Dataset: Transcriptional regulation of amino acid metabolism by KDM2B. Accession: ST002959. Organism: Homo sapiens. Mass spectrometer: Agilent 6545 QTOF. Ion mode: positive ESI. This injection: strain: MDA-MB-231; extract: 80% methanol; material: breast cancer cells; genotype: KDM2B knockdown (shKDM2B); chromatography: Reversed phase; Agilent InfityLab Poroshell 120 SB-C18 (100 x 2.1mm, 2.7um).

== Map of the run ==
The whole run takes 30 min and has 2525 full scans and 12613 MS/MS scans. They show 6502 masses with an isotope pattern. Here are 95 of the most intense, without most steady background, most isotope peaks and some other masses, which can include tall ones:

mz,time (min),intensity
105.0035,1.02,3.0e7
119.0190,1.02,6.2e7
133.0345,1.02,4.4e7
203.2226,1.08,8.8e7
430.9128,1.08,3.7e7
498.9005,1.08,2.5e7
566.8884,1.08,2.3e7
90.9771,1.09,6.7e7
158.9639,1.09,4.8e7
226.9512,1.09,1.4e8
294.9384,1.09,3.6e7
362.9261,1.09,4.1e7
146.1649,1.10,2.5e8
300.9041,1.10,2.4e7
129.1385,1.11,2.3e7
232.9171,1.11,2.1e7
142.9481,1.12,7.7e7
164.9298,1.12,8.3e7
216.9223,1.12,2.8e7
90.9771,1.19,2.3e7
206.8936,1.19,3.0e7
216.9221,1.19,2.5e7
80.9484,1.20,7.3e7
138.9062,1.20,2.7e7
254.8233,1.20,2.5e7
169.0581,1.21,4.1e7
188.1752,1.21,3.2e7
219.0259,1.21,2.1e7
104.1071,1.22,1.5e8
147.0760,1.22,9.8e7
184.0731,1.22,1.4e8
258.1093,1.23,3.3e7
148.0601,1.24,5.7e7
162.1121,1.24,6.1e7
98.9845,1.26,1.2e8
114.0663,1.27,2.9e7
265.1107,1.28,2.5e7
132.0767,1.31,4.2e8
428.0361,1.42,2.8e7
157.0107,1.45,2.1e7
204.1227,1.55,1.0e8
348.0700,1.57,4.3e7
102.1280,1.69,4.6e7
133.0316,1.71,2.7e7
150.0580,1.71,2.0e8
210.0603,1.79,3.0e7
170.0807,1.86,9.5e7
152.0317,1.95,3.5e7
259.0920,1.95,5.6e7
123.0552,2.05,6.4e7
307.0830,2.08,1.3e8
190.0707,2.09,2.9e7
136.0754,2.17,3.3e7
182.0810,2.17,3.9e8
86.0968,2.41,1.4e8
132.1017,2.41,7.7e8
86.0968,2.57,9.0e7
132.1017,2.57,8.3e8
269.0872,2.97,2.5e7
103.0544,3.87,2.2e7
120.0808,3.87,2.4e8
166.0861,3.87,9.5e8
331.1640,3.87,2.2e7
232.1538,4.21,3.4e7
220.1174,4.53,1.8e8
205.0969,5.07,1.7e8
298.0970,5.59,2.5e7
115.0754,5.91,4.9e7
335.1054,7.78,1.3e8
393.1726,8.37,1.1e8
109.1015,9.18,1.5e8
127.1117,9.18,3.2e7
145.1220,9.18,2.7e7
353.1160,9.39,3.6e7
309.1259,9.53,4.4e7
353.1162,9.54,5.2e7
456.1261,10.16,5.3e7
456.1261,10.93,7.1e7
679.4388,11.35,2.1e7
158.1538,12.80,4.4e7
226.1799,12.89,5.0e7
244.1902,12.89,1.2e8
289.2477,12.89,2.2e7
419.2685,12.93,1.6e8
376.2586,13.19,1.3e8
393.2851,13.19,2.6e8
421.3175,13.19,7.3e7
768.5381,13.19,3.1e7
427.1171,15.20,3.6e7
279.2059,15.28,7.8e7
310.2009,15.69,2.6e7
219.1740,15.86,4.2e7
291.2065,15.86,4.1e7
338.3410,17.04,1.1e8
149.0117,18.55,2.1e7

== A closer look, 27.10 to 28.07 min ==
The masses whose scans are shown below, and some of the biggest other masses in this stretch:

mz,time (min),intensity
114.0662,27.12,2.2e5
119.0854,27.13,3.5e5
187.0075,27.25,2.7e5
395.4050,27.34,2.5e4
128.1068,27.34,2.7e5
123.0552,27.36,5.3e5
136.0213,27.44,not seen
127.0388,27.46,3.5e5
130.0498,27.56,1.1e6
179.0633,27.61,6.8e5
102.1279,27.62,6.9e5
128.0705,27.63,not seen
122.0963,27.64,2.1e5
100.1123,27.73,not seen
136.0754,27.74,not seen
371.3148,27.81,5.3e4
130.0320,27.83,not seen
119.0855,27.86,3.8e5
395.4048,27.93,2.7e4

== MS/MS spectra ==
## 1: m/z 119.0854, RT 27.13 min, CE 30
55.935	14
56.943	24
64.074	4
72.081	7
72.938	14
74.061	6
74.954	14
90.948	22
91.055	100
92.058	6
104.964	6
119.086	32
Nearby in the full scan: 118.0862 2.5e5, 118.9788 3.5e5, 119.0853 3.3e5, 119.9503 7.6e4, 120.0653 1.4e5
The ion is C9H11+. Possibly formed in the source. Confidence 0.98.
Annotated peaks: 91.055 = C7H7+ (C2H4 lost); 119.086 = C9H11+ precursor

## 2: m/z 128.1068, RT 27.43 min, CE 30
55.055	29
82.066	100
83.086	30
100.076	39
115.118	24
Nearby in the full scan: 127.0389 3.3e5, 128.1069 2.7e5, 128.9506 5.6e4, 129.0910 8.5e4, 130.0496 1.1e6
Likely formula C7H13NO ([M+H]+, ion C7H14NO+). Confidence 0.74.
Annotated peaks: 55.055 = C4H7+ (C3H7NO lost); 82.066 = C5H8N+ (C2H6O lost); 83.086 = C6H11+ (CH3NO lost); 100.076 = C5H10NO+ (C2H4 lost)

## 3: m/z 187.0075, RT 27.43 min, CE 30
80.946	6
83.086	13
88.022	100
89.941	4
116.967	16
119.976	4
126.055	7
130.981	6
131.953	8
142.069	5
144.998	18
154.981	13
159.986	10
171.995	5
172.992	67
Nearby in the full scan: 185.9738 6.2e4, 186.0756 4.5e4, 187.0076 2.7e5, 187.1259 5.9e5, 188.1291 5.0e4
No confident match or formula. The spectrum may be mixed.

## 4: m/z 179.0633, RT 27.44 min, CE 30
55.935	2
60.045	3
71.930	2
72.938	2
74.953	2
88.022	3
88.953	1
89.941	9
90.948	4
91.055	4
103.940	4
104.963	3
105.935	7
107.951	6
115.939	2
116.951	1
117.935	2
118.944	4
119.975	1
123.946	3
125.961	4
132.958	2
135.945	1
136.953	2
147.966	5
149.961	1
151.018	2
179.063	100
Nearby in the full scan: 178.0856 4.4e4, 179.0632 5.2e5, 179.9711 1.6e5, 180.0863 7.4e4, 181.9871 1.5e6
Likely inorganic or metal-containing ion. Confidence 0.80.

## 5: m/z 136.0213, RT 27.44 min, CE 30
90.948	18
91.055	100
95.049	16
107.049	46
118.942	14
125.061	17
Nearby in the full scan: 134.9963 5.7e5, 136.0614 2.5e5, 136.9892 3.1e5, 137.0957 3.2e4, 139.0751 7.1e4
Ion formula probably C7H6NS+. This scan alone may not settle the call.

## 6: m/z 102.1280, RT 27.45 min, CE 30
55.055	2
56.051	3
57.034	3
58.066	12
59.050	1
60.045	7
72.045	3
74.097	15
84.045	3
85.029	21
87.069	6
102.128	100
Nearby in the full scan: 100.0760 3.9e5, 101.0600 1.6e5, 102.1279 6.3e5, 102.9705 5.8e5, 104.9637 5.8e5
Likely formula C6H15N ([M+H]+, ion C6H16N+).

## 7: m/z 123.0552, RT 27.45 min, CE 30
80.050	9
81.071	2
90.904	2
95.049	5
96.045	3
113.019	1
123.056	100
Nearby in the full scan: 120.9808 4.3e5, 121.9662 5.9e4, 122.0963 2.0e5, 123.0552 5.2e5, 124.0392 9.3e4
Tentatively Nicotinamide, NC(=O)c1cccnc1 (C6H6N2O, [M+H]+). Confidence 0.55. Class: Pyridines and derivatives.
Annotated peaks: 80.050 = C5H6N+ (HNCO lost); 96.045 = C5H6NO+ (HCN lost); 123.056 = C6H7N2O+ precursor
Structure candidates for C6H6N2O [M+H]+, most likely first: Nicotinamide, NC(=O)c1cccnc1: 55%; Isonicotinamide, NC(=O)c1ccncc1: 5%; none of these: 40%

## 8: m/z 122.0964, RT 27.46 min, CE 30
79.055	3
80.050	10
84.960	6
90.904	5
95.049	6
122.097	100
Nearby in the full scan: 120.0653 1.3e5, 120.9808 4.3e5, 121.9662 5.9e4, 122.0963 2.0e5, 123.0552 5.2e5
Ion formula probably C8H12N+.

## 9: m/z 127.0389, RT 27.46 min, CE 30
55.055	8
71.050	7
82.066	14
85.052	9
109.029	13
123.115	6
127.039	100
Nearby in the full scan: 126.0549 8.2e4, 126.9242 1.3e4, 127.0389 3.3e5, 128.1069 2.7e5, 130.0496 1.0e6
Ion formula probably C6H7O3+.

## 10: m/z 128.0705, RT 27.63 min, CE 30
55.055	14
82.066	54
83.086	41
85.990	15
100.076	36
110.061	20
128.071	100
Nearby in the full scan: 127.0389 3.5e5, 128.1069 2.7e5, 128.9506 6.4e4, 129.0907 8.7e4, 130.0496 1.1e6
The ion is C6H10NO2+. Confidence 1.00.
Annotated peaks: 55.055 = C4H7+ (C2H3NO2 lost); 82.066 = C5H8N+ (CH2O2 lost); 100.076 = C5H10NO+ (CO lost); 110.061 = C6H8NO+ (H2O lost); 128.071 = C6H10NO2+ precursor

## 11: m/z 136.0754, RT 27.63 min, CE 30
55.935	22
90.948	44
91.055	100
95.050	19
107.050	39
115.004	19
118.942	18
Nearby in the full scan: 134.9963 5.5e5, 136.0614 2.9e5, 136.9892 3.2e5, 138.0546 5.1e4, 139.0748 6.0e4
The ion is C8H10NO+. Confidence 1.00.
Annotated peaks: 91.055 = C7H7+ (CH3NO lost); 95.050 = C6H7O+ (C2H3N lost); 107.050 = C7H7O+ (CH3N lost)

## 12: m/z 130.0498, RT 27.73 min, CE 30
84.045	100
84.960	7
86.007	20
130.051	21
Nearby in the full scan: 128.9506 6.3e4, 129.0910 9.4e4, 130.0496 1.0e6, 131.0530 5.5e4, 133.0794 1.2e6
The ion is C5H8NO3+. Confidence 0.99. Class: Carboxylic acids and derivatives.
Annotated peaks: 84.045 = C4H6NO+ (CH2O2 lost); 130.051 = C5H8NO3+ precursor

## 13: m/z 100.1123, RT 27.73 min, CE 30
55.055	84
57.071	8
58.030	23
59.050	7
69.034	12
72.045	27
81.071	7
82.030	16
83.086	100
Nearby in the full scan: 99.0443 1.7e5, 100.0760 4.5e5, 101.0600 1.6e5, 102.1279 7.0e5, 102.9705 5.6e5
The ion is C6H14N+. Confidence 0.97.
Annotated peaks: 55.055 = C4H7+ (C2H7N lost); 57.071 = C4H9+ (C2H5N lost); 83.086 = C6H11+ (NH3 lost)

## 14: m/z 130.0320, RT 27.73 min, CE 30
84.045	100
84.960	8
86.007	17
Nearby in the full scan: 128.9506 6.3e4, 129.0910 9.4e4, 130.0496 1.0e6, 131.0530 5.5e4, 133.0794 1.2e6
The ion is C5H8NOS+. Possibly formed in the source. Confidence 1.00.
Annotated peaks: 84.045 = C4H6NO+ (CH2S lost); 86.007 = C3H4NS+ (C2H4O lost)

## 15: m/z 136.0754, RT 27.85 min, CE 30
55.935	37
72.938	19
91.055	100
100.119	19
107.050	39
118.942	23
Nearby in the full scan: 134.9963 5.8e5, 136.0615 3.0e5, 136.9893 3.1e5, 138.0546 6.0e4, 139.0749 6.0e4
The ion is C8H10NO+. Confidence 0.99.
Annotated peaks: 91.055 = C7H7+ (CH3NO lost); 107.050 = C7H7O+ (CH3N lost)

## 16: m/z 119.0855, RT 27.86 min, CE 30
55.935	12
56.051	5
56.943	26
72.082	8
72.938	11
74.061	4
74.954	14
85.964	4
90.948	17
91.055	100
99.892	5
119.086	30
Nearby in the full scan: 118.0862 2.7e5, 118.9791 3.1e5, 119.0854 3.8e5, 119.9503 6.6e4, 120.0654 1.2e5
The ion is C9H11+. Possibly formed in the source. Confidence 0.97.
Annotated peaks: 91.055 = C7H7+ (C2H4 lost); 119.086 = C9H11+ precursor

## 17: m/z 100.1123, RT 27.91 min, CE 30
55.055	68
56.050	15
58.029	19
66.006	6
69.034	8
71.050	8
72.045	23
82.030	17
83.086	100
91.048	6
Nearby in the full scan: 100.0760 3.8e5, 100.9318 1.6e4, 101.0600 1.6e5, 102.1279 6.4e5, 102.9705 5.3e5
Likely formula C6H13N ([M+H]+, ion C6H14N+). Confidence 0.96.
Annotated peaks: 55.055 = C4H7+ (C2H7N lost); 56.050 = C3H6N+ (C3H8 lost); 83.086 = C6H11+ (NH3 lost)
Structure candidates for C6H13N [M+H]+, most likely first: Cyclohexylamine, NC1CCCCC1: 43%; none of these: 57%

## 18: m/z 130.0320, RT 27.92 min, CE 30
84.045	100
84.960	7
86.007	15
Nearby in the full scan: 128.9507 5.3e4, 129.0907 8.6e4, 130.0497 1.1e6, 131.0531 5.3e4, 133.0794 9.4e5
The ion is C5H8NOS+. Possibly formed in the source. Confidence 1.00.
Annotated peaks: 84.045 = C4H6NO+ (CH2S lost); 86.007 = C3H4NS+ (C2H4O lost)

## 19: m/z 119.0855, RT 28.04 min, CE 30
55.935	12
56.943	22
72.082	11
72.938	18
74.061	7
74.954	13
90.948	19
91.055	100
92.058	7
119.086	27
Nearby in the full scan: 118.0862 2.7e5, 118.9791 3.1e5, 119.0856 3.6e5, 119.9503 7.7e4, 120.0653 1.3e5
The ion is C9H11+. Possibly formed in the source. Confidence 0.97.
Annotated peaks: 91.055 = C7H7+ (C2H4 lost); 119.086 = C9H11+ precursor

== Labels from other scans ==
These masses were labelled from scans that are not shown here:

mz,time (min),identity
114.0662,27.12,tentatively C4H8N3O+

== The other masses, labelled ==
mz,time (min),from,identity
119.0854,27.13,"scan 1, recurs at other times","probably C9H11+ (perhaps background, or a peak's tail)"
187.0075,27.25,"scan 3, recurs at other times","unlabelled (perhaps background, or a peak's tail)"
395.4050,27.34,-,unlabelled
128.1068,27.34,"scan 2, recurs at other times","probably C7H13NO [M+H]+ (perhaps background, or a peak's tail)"
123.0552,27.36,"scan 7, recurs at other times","tentatively Nicotinamide, C6H6N2O [M+H]+ (perhaps background, or a peak's tail)"
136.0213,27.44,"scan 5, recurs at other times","tentatively C7H6NS+ (not in the survey scan, so doubtful) (perhaps background, or a peak's tail)"
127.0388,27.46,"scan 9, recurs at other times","tentatively C6H7O3+ (perhaps background, or a peak's tail)"
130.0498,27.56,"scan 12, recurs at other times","C5H8NO3+ (perhaps background, or a peak's tail)"
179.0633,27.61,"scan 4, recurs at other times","probably an inorganic or metal-containing ion (perhaps background, or a peak's tail)"
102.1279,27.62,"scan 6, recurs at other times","probably C6H15N [M+H]+ (perhaps background, or a peak's tail)"
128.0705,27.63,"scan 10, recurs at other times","C6H10NO2+ (not in the survey scan, so doubtful) (perhaps background, or a peak's tail)"
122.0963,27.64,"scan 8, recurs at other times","tentatively C8H12N+ (perhaps background, or a peak's tail)"
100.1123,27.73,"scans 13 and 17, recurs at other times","probably C6H13N [M+H]+ (not in the survey scan, so doubtful) (perhaps background, or a peak's tail)"
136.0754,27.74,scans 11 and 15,"C8H10NO+ (not in the survey scan, so doubtful)"
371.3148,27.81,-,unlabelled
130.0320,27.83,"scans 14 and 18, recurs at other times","C5H8NOS+ (not in the survey scan, so doubtful) (perhaps background, or a peak's tail)"
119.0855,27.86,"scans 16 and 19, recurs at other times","probably C9H11+ (perhaps background, or a peak's tail)"
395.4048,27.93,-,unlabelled